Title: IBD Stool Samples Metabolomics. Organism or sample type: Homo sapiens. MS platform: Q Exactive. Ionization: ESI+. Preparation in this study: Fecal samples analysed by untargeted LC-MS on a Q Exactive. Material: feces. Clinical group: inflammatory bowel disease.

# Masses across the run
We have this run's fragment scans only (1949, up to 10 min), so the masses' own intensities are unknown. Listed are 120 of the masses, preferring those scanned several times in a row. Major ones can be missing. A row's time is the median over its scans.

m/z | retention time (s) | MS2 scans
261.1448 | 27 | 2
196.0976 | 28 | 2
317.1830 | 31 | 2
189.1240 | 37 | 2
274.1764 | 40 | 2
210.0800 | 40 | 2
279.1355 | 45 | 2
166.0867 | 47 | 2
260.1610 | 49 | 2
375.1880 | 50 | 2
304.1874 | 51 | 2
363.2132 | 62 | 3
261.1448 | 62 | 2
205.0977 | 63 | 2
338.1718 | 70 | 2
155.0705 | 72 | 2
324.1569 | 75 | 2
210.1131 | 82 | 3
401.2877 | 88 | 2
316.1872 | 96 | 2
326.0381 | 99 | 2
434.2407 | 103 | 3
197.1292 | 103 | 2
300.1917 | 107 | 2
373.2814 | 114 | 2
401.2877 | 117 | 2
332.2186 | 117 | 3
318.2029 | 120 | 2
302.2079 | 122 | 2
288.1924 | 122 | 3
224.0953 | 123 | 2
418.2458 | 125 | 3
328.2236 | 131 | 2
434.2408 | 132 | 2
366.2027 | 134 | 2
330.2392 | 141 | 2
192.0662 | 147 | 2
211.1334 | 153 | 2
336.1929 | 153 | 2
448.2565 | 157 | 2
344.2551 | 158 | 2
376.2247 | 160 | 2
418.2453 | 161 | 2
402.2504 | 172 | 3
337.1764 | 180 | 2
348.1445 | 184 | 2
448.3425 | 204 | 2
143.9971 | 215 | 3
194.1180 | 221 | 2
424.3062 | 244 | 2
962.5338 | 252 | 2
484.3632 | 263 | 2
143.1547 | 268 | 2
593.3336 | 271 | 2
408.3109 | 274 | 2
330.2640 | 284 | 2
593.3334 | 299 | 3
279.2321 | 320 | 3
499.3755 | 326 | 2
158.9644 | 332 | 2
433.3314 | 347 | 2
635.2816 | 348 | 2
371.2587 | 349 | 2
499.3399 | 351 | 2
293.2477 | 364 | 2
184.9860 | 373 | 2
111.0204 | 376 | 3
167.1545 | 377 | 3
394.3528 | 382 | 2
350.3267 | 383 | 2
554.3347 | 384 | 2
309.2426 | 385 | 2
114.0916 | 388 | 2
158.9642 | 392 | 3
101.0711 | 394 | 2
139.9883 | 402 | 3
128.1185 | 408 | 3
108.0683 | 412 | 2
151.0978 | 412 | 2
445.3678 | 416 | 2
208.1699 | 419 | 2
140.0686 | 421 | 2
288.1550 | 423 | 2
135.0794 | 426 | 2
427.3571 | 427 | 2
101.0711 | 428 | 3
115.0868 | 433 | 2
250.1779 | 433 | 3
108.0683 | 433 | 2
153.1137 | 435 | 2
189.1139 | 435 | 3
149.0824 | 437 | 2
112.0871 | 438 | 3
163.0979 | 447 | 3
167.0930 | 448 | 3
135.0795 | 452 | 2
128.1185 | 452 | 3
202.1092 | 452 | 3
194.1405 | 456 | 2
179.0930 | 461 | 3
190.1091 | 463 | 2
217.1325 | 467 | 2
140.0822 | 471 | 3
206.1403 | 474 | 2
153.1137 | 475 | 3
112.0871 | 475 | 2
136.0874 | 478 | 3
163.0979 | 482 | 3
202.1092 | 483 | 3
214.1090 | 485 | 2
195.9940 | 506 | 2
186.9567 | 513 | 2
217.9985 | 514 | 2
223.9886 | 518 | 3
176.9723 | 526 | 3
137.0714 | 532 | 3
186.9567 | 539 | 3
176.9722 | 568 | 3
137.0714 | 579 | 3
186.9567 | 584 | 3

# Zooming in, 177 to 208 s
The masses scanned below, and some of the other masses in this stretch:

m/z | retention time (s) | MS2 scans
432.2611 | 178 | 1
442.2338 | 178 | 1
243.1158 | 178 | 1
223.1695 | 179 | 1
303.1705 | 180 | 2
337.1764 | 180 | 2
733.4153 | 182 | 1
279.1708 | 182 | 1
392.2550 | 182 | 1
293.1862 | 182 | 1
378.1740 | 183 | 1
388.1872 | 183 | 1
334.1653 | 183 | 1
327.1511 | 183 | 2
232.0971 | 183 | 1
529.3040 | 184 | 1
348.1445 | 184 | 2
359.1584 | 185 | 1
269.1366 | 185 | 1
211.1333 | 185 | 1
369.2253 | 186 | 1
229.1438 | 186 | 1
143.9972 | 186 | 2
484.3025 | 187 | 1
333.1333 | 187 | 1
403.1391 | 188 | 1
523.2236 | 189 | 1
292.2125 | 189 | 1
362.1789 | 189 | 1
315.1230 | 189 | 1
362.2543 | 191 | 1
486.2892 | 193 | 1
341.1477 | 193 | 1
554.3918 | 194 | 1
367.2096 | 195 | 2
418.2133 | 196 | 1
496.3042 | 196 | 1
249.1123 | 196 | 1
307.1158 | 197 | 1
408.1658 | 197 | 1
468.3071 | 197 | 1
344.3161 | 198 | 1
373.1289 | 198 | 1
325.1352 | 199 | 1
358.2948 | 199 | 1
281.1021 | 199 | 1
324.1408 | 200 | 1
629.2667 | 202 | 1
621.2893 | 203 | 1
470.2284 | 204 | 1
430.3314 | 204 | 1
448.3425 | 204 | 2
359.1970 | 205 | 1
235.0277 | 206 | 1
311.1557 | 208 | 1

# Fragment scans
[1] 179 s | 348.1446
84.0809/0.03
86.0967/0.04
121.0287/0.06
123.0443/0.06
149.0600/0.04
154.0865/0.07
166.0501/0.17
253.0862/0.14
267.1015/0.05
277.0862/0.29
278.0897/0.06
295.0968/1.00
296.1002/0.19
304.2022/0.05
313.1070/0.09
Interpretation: Composition C18H22NO6+; not identified further.
Peaks:
  121.0287 = C7H5O2+
  123.0443 = C7H7O2+
  149.0600 = C9H9O2+ (loss of C9H13NO4)
  154.0865 = C8H12NO2+ (loss of C10H10O4)
  166.0501 = C8H8NO3+ (loss of C10H14O3)
  253.0862 = C16H13O3+
  267.1015 = C17H15O3+
  277.0862 = C18H13O3+
  295.0968 = C18H15O4+ (loss of 2 H2O + NH3)
  313.1070 = C18H17O5+ (loss of H2O + NH3)

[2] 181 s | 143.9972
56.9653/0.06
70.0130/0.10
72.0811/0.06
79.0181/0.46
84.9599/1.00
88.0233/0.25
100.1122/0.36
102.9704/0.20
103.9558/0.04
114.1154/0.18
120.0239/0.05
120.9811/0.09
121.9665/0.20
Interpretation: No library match. Formula: undetermined. Fragments with one fitting formula: 79.0181 C5H3O+.

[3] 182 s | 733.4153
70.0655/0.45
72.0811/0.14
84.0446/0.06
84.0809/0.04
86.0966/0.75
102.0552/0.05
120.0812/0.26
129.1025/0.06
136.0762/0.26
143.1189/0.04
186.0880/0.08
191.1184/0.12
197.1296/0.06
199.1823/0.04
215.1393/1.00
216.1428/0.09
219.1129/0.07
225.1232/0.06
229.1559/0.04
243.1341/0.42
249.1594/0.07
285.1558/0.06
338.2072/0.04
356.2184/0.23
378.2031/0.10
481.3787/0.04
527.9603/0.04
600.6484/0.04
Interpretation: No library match. Formula: undetermined. Fragments with one fitting formula: 136.0762 C8H10NO+, 129.1025 C6H13N2O+, 120.0812 C8H10N+, 86.0966 C5H12N+, 84.0446 C4H6NO+, 72.0811 C4H10N+, 70.0655 C4H8N+.

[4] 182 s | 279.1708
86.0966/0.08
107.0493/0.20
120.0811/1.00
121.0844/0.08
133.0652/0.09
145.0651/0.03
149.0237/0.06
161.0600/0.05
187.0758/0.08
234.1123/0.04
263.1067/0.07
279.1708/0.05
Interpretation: Tentatively H-Phe-Leu-OH, CC(C)CC(NC(=O)C(N)Cc1ccccc1)C(=O)O or a related isomer (C15H22N2O3, [M+H]+). Class: Carboxylic acids and derivatives.
Peaks:
  86.0966 = C5H12N+ (loss of C10H11NO3)
  107.0493 = C7H7O+ (loss of C8H16N2O2)
  120.0811 = C8H10N+ (loss of C7H13NO3)
  133.0652 = C9H9O+ (loss of C6H14N2O2)
  149.0237 = C8H5O3+ (loss of C7H18N2)
  161.0600 = C10H9O2+ (loss of C5H14N2O)
  187.0758 = C12H11O2+
  279.1708 = C15H23N2O3+ precursor

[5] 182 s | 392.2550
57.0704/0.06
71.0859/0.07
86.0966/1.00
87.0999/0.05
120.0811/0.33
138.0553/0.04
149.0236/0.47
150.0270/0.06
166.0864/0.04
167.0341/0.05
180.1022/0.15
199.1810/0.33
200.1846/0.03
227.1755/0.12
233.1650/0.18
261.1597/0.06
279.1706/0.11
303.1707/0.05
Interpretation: Tentatively Leu-Leu-Phe, CC(C)CC(N)C(=O)NC(CC(C)C)C(=O)NC(Cc1ccccc1)C(=O)O or a related isomer (C21H33N3O4, [M+H]+). Class: Polypeptides.
Peaks:
  57.0704 = C4H9+
  71.0859 = C5H11+
  86.0966 = C5H12N+
  120.0811 = C8H10N+
  138.0553 = C7H8NO2+
  149.0236 = C8H5O3+
  167.0341 = C8H7O4+
  180.1022 = C10H14NO2+
  199.1810 = C11H23N2O+ (loss of C10H11NO3)
  227.1755 = C12H23N2O2+ (loss of C9H11NO2)
  233.1650 = C14H21N2O+ (loss of C7H13NO3)
  261.1597 = C15H21N2O2+ (loss of C6H13NO2)
  279.1706 = C15H23N2O3+ (loss of C6H11NO)
  303.1707 = C17H23N2O3+ (loss of C4H11NO)
Candidates for C21H33N3O4 [M+H]+, with the chance of each:
  Leu-Leu-Phe, CC(C)CC(N)C(=O)NC(CC(C)C)C(=O)NC(Cc1ccccc1)C(=O)O 0.23
  Leu-Ile-Phe, CCC(C)C(NC(=O)C(N)CC(C)C)C(=O)NC(Cc1ccccc1)C(=O)O 0.10
  Ile-Leu-Phe, CCC(C)C(N)C(=O)NC(CC(C)C)C(=O)NC(Cc1ccccc1)C(=O)O 0.06
  Ile-Ile-Phe, CCC(C)C(N)C(=O)NC(C(=O)NC(Cc1ccccc1)C(=O)O)C(C)CC 0.06
  none of these 0.55

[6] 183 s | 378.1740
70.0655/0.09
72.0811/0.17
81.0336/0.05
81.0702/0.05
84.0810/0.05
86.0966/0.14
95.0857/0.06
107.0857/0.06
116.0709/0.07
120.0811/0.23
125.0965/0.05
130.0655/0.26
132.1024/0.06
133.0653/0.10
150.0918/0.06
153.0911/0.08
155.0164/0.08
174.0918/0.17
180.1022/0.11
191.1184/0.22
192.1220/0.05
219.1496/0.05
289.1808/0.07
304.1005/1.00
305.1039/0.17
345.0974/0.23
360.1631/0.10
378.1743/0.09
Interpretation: C20H28NO4S+; most likely C20H27NO4S as [M+H]+. No structure assigned.
Peaks:
  70.0655 = C4H8N+
  72.0811 = C4H10N+
  81.0336 = C5H5O+
  81.0702 = C6H9+
  84.0810 = C5H10N+
  86.0966 = C5H12N+
  95.0857 = C7H11+
  107.0857 = C8H11+
  116.0709 = C5H10NO2+
  120.0811 = C8H10N+
  125.0965 = C8H13O+
  130.0655 = C9H8N+
  132.1024 = C6H14NO2+
  133.0653 = C9H9O+
  150.0918 = C9H12NO+
  153.0911 = C9H13O2+
  155.0164 = C7H7O2S+
  174.0918 = C11H12NO+
  180.1022 = C10H14NO2+ (loss of C10H14O2S)
  289.1808 = C18H25O3+ (loss of C2H3NOS)
  304.1005 = C16H18NO3S+ (loss of C4H10O)
  360.1631 = C20H26NO3S+ (loss of H2O)
  378.1743 = C20H28NO4S+ precursor
Candidates for C20H27NO4S [M+H]+, with the chance of each:
  domitroban, O=C(O)CCCC=CCC1C2CCC(C2)C1NS(=O)(=O)c1ccccc1 0.46
  none of these 0.54

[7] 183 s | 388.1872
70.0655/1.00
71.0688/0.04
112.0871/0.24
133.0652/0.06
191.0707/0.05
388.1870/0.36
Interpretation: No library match. Ranked ion formulas (unconfirmed): C20H26N3O5+ 0.86. If right, neutral C20H25N3O5, [M+H]+. If C20H26N3O5+: fragments: 191.0707 C11H11O3+, 133.0652 C9H9O+, 112.0871 C5H10N3+, 70.0655 C4H8N+.

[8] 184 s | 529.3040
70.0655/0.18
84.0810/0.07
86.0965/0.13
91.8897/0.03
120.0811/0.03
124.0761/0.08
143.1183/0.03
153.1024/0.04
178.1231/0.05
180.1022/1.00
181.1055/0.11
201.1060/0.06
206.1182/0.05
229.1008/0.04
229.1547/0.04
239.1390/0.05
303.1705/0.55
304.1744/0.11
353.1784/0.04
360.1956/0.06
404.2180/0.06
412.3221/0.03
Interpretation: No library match. Formula: undetermined. Fragments with one fitting formula: 124.0761 C7H10NO+, 86.0965 C5H12N+, 84.0810 C5H10N+, 70.0655 C4H8N+.

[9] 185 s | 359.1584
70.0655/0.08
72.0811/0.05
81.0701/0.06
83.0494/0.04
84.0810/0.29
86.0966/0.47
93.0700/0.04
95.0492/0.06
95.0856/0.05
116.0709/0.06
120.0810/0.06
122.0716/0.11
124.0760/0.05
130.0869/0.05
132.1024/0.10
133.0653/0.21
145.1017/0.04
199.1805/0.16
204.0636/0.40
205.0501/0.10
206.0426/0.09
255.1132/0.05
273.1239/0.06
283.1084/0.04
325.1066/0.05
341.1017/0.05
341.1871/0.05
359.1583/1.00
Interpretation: Tentative composition C17H24N2NaO5+. This scan alone may not settle the call.
Peaks:
  70.0655 = C4H8N+
  72.0811 = C4H10N+
  81.0701 = C6H9+
  83.0494 = C5H7O+
  84.0810 = C5H10N+
  86.0966 = C5H12N+
  93.0700 = C7H9+
  95.0492 = C6H7O+
  95.0856 = C7H11+
  116.0709 = C5H10NO2+
  120.0810 = C8H10N+
  124.0760 = C7H10NO+
  130.0869 = C6H12NO2+
  132.1024 = C6H14NO2+
  133.0653 = C9H9O+
  145.1017 = C11H13+
  204.0636 = C9H11NNaO3+ (loss of C8H13NO2)
  205.0501 = C11H9O4+ (loss of C6H15N2NaO)
  206.0426 = C8H9NNaO4+ (loss of C9H15NO)
  255.1132 = C15H15N2O2+
  273.1239 = C15H17N2O3+
  359.1583 = C17H24N2NaO5+ precursor

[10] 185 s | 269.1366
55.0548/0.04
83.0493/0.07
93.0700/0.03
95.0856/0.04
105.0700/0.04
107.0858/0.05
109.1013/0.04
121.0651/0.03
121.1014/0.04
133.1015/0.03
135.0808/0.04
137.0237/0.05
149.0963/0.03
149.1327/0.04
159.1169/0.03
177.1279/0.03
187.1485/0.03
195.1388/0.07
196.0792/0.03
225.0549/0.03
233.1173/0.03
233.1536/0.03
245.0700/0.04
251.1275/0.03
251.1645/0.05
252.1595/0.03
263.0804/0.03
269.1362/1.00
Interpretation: Tentative composition C12H22NaO5+. This ion alone may not settle the call.
Peaks:
  55.0548 = C4H7+
  83.0493 = C5H7O+ (loss of C7H15NaO4)
  93.0700 = C7H9+
  95.0856 = C7H11+ (loss of C5H11NaO5)
  105.0700 = C8H9+
  107.0858 = C8H11+
  109.1013 = C8H13+ (loss of C4H9NaO5)
  121.0651 = C8H9O+
  121.1014 = C9H13+
  133.1015 = C10H13+
  135.0808 = C9H11O+
  149.0963 = C10H13O+
  149.1327 = C11H17+
  177.1279 = C12H17O+
  195.1388 = C12H19O2+
  269.1362 = C12H22NaO5+ precursor

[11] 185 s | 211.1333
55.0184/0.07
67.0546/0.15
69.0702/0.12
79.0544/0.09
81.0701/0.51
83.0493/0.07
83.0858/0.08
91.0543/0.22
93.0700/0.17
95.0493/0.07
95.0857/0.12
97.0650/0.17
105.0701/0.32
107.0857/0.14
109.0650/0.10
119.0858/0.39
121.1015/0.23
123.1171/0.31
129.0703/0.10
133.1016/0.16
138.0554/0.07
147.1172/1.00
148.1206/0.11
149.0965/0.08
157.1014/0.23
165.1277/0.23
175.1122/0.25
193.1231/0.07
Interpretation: Tentatively the lipid FA 12:2;O2 (C12H20O4, [M+H-H2O]+).
Peaks:
  55.0184 = C3H3O+ (loss of C9H16O2)
  67.0546 = C5H7+ (loss of C7H12O3)
  69.0702 = C5H9+ (loss of C7H10O3)
  79.0544 = C6H7+ (loss of C6H12O3)
  81.0701 = C6H9+ (loss of C6H10O3)
  83.0493 = C5H7O+ (loss of C7H12O2)
  83.0858 = C6H11+ (loss of C6H8O3)
  91.0543 = C7H7+ (loss of C5H12O3)
  93.0700 = C7H9+ (loss of C5H10O3)
  95.0493 = C6H7O+ (loss of C6H12O2)
  95.0857 = C7H11+ (loss of C5H8O3)
  97.0650 = C6H9O+ (loss of C6H10O2)
  105.0701 = C8H9+ (loss of C4H10O3)
  107.0857 = C8H11+ (loss of C4H8O3)
  109.0650 = C7H9O+ (loss of C5H10O2)
  119.0858 = C9H11+ (loss of C3H8O3)
  121.1015 = C9H13+ (loss of C3H6O3)
  123.1171 = C9H15+ (loss of C3H4O3)
  129.0703 = C10H9+
  133.1016 = C10H13+ (loss of C2H6O3)
  147.1172 = C11H15+ (loss of CH2O2 + H2O)
  149.0965 = C10H13O+ (loss of C2H6O2)
  157.1014 = C12H13+ (loss of 3 H2O)
  165.1277 = C11H17O+ (loss of CH2O2)
  175.1122 = C12H15O+ (loss of 2 H2O)
  193.1231 = C12H17O2+ (loss of H2O)

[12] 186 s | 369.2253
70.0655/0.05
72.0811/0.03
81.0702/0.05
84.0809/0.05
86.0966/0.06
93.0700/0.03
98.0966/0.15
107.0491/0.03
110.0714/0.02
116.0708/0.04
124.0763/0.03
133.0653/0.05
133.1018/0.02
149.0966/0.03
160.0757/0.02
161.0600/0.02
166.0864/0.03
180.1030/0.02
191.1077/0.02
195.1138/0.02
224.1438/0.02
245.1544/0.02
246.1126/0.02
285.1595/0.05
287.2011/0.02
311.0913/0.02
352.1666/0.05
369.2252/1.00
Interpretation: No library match. Formula: undetermined. Fragments with one fitting formula: 149.0966 C10H13O+, 133.1018 C10H13+, 124.0763 C7H10NO+, 116.0708 C5H10NO2+, 110.0714 C5H8N3+, 107.0491 C7H7O+, 98.0966 C6H12N+, 93.0700 C7H9+, 86.0966 C5H12N+, 84.0809 C5H10N+, 81.0702 C6H9+, 72.0811 C4H10N+, 70.0655 C4H8N+.

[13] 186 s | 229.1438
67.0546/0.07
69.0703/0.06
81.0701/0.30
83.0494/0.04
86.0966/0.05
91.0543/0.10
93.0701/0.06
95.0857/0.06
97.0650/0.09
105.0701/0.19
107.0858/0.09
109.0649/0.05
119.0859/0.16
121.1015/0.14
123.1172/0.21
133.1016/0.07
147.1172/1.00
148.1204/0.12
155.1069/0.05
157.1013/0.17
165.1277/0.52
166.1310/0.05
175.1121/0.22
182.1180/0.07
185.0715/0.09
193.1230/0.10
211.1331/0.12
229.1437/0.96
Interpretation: Appears at about the same time as scan 11, and together they fit one molecule, C12H20O4, as [M+H-H2O]+ there and [M+H]+ here. Probably FA 12:2;O2, C12H20O4, as [M+H]+.
Peaks:
  67.0546 = C5H7+ (loss of C7H14O4)
  69.0703 = C5H9+ (loss of C7H12O4)
  81.0701 = C6H9+ (loss of C6H12O4)
  83.0494 = C5H7O+ (loss of C7H14O3)
  91.0543 = C7H7+
  93.0701 = C7H9+ (loss of C5H12O4)
  95.0857 = C7H11+ (loss of C5H10O4)
  97.0650 = C6H9O+ (loss of C6H12O3)
  105.0701 = C8H9+
  107.0858 = C8H11+ (loss of C4H10O4)
  109.0649 = C7H9O+ (loss of C5H12O3)
  119.0859 = C9H11+
  121.1015 = C9H13+ (loss of C3H8O4)
  123.1172 = C9H15+ (loss of C3H6O4)
  133.1016 = C10H13+
  147.1172 = C11H15+
  155.1069 = C9H15O2+ (loss of C3H6O2)
  157.1013 = C12H13+
  165.1277 = C11H17O+ (loss of CH2O2 + H2O)
  175.1121 = C12H15O+ (loss of 3 H2O)
  193.1230 = C12H17O2+ (loss of 2 H2O)
  211.1331 = C12H19O3+ (loss of H2O)
  229.1437 = C12H21O4+ precursor

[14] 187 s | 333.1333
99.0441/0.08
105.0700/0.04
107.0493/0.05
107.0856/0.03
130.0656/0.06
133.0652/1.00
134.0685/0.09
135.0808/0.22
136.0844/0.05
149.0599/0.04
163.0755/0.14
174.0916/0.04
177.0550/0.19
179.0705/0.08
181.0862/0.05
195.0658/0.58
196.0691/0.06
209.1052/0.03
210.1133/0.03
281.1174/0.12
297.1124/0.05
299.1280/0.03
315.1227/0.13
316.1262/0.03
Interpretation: C18H21O6+; most likely C18H20O6 as [M+H]+. No structure assigned.
Peaks:
  99.0441 = C5H7O2+
  105.0700 = C8H9+
  107.0493 = C7H7O+
  133.0652 = C9H9O+
  135.0808 = C9H11O+ (loss of C9H10O5)
  163.0755 = C10H11O2+ (loss of C8H10O4)
  177.0550 = C10H9O3+ (loss of C8H12O3)
  179.0705 = C10H11O3+ (loss of C8H10O3)
  181.0862 = C10H13O3+ (loss of C8H8O3)
  195.0658 = C10H11O4+ (loss of C8H10O2)
  297.1124 = C18H17O4+ (loss of 2 H2O)
  315.1227 = C18H19O5+ (loss of H2O)

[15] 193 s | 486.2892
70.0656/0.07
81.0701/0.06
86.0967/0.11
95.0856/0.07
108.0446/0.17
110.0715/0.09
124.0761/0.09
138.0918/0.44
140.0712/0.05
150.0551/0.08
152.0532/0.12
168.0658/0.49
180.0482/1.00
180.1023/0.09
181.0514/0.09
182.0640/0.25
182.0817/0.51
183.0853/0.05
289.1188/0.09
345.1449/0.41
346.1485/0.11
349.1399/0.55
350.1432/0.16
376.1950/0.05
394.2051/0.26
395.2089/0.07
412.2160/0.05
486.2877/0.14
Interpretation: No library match. Formula: undetermined. Fragments with one fitting formula: 168.0658 C8H10NO3+, 140.0712 C7H10NO2+, 138.0918 C8H12NO+, 124.0761 C7H10NO+, 110.0715 C5H8N3+, 108.0446 C6H6NO+, 95.0856 C7H11+, 86.0967 C5H12N+, 81.0701 C6H9+, 70.0656 C4H8N+.

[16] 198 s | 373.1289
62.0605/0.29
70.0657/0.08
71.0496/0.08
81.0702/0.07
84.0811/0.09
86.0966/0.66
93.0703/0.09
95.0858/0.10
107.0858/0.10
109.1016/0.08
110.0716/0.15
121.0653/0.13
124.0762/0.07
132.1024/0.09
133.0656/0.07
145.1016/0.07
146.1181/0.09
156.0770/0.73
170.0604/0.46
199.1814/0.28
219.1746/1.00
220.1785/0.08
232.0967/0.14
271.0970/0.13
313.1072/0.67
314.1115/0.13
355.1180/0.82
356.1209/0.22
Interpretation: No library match. Formula: undetermined. Neutral losses: H2O to 355.1180, C2H4O2 to 313.1072. Fragments with one fitting formula: 156.0770 C6H10N3O2+, 146.1181 C7H16NO2+, 145.1016 C11H13+, 132.1024 C6H14NO2+, 124.0762 C7H10NO+, 121.0653 C8H9O+, 110.0716 C5H8N3+, 109.1016 C8H13+, 107.0858 C8H11+, 95.0858 C7H11+, 93.0703 C7H9+, 86.0966 C5H12N+, 84.0811 C5H10N+, 81.0702 C6H9+, 71.0496 C4H7O+, 70.0657 C4H8N+, 62.0605 C2H8NO+.

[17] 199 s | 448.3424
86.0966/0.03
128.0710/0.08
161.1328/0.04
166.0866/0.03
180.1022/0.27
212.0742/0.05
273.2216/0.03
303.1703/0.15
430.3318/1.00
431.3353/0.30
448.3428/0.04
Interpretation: Composition C27H46NO4+; not identified further. Class: Steroids and steroid derivatives.
Peaks:
  128.0710 = C6H10NO2+
  180.1022 = C10H14NO2+
  430.3318 = C27H44NO3+ (loss of H2O)
  448.3428 = C27H46NO4+ precursor

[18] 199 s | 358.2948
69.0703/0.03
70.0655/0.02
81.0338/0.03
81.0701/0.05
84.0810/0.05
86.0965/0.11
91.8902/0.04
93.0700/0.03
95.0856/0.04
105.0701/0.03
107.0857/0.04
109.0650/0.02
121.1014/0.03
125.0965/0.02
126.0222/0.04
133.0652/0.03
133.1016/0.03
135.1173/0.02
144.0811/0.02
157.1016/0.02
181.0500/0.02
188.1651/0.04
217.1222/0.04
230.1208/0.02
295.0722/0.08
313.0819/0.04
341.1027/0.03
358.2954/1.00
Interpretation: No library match. Formula: undetermined. Fragments with one fitting formula: 157.1016 C12H13+, 144.0811 C10H10N+, 135.1173 C10H15+, 133.1016 C10H13+, 125.0965 C8H13O+, 121.1014 C9H13+, 109.0650 C7H9O+, 107.0857 C8H11+, 105.0701 C8H9+, 95.0856 C7H11+, 93.0700 C7H9+, 86.0965 C5H12N+, 84.0810 C5H10N+, 81.0701 C6H9+, 81.0338 C5H5O+, 70.0655 C4H8N+, 69.0703 C5H9+.

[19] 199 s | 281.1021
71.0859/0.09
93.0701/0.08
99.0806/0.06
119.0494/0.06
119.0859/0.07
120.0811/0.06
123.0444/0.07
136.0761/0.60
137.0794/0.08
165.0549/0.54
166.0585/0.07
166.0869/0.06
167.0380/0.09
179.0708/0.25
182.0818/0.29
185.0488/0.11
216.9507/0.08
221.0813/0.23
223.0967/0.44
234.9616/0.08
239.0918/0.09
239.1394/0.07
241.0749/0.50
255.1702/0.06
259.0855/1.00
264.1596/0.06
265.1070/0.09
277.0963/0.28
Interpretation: Tentative composition C14H17O6+. Much of the strong signal is not assigned to this ion.

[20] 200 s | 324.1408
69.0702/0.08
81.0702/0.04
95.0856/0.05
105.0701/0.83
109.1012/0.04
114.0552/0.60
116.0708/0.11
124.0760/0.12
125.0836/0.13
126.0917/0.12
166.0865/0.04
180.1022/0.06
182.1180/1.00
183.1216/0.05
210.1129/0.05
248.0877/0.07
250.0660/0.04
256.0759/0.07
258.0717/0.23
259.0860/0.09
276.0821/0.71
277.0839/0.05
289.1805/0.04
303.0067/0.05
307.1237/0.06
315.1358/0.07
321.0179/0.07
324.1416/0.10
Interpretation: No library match. Ranked ion formulas (unconfirmed): C20H19FNO2+ 0.38. Fragments with one fitting formula: 126.0917 C7H12NO+, 124.0760 C7H10NO+, 116.0708 C5H10NO2+, 114.0552 C5H8NO2+, 105.0701 C8H9+, 95.0856 C7H11+, 69.0702 C5H9+.

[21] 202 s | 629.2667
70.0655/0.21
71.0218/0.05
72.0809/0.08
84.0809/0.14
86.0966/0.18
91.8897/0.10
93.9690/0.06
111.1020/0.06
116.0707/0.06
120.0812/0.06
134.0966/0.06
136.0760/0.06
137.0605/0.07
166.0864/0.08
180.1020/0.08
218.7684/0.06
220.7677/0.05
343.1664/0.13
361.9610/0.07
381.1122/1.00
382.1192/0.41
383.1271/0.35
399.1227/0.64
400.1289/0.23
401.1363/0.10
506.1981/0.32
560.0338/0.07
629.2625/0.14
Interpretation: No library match. Formula: undetermined. Fragments with one fitting formula: 137.0605 C8H9O2+, 136.0760 C8H10NO+, 134.0966 C9H12N+, 120.0812 C8H10N+, 116.0707 C5H10NO2+, 86.0966 C5H12N+, 84.0809 C5H10N+, 72.0809 C4H10N+, 70.0655 C4H8N+.

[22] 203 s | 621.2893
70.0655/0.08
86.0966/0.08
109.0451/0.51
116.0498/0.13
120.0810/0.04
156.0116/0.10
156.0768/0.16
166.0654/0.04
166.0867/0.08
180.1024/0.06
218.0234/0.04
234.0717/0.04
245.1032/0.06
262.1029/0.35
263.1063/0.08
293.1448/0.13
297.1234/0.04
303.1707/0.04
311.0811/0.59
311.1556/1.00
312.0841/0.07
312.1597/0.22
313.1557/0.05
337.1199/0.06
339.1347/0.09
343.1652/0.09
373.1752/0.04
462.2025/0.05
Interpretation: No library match. Formula: undetermined. Fragments with one fitting formula: 166.0867 C9H12NO2+, 156.0768 C6H10N3O2+, 116.0498 C8H6N+, 86.0966 C5H12N+, 70.0655 C4H8N+.

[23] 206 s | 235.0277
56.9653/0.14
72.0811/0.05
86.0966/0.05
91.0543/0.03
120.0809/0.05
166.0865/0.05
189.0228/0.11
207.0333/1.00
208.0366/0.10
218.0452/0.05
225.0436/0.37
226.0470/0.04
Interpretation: Reads as siloxane background ion.

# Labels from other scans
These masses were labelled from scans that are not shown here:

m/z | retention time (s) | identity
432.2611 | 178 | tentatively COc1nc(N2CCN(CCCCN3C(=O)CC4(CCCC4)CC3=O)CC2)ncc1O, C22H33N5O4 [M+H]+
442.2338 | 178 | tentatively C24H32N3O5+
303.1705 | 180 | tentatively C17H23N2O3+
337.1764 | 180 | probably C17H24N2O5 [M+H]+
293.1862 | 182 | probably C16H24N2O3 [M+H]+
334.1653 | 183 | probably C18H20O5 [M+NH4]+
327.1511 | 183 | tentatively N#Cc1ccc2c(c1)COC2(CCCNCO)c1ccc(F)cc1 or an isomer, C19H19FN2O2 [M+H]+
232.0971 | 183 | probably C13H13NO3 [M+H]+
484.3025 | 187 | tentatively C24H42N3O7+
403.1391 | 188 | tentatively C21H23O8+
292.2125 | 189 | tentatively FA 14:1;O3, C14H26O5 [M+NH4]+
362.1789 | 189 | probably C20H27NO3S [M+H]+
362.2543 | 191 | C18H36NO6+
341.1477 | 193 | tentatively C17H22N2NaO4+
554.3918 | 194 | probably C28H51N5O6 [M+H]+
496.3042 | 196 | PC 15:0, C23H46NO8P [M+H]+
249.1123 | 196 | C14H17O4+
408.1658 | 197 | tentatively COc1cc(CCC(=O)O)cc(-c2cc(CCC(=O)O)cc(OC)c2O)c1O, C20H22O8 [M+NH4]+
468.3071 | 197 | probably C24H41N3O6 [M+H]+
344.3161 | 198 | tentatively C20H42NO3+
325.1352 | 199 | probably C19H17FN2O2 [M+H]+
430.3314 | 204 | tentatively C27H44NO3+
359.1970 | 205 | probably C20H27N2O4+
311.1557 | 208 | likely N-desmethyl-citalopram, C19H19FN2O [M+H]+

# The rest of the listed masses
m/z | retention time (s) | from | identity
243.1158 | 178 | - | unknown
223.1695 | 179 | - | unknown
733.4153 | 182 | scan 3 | unknown
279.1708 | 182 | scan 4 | tentatively H-Phe-Leu-OH or an isomer, C15H22N2O3 [M+H]+
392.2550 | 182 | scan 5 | tentatively Leu-Leu-Phe or an isomer, C21H33N3O4 [M+H]+
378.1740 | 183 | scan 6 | probably C20H27NO4S [M+H]+
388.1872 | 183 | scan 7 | unknown
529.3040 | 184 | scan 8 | unknown
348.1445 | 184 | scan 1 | C18H22NO6+
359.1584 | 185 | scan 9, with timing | probably [M+Na]+ of the molecule that gives 337.1764 (C17H24N2O5)
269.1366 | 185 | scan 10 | tentatively C12H22NaO5+
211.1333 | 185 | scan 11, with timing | probably [M+H-H2O]+ of the molecule that gives 229.1438 (likely FA 12:2;O2)
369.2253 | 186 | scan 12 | unknown
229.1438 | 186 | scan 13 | likely FA 12:2;O2, C12H20O4 [M+H]+
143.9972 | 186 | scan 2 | unknown
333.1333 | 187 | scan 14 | probably C18H20O6 [M+H]+
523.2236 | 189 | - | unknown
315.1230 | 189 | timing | probably [M+H-H2O]+ of the molecule that gives 333.1333 (C18H20O6)
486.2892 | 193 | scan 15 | unknown
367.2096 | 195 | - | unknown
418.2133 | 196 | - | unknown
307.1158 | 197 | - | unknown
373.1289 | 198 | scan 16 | unknown
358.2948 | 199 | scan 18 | unknown
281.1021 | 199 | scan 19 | tentatively C14H17O6+ (the spectrum may be mixed)
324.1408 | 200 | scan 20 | unknown
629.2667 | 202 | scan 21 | unknown
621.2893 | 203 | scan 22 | unknown
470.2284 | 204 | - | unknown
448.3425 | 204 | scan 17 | C27H46NO4+
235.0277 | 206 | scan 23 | probably a siloxane background ion

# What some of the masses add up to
- At 180 s, 2 masses probably come from one molecule, C17H24N2O5: 337.1764 [M+H]+ and 359.1584 [M+Na]+.
- At 186 s, 2 masses probably come from one molecule, likely FA 12:2;O2 (C12H20O4): 229.1438 [M+H]+ and 211.1333 [M+H-H2O]+.
- At 187 s, 2 masses probably come from one molecule, C18H20O6: 333.1333 [M+H]+ and 315.1230 [M+H-H2O]+.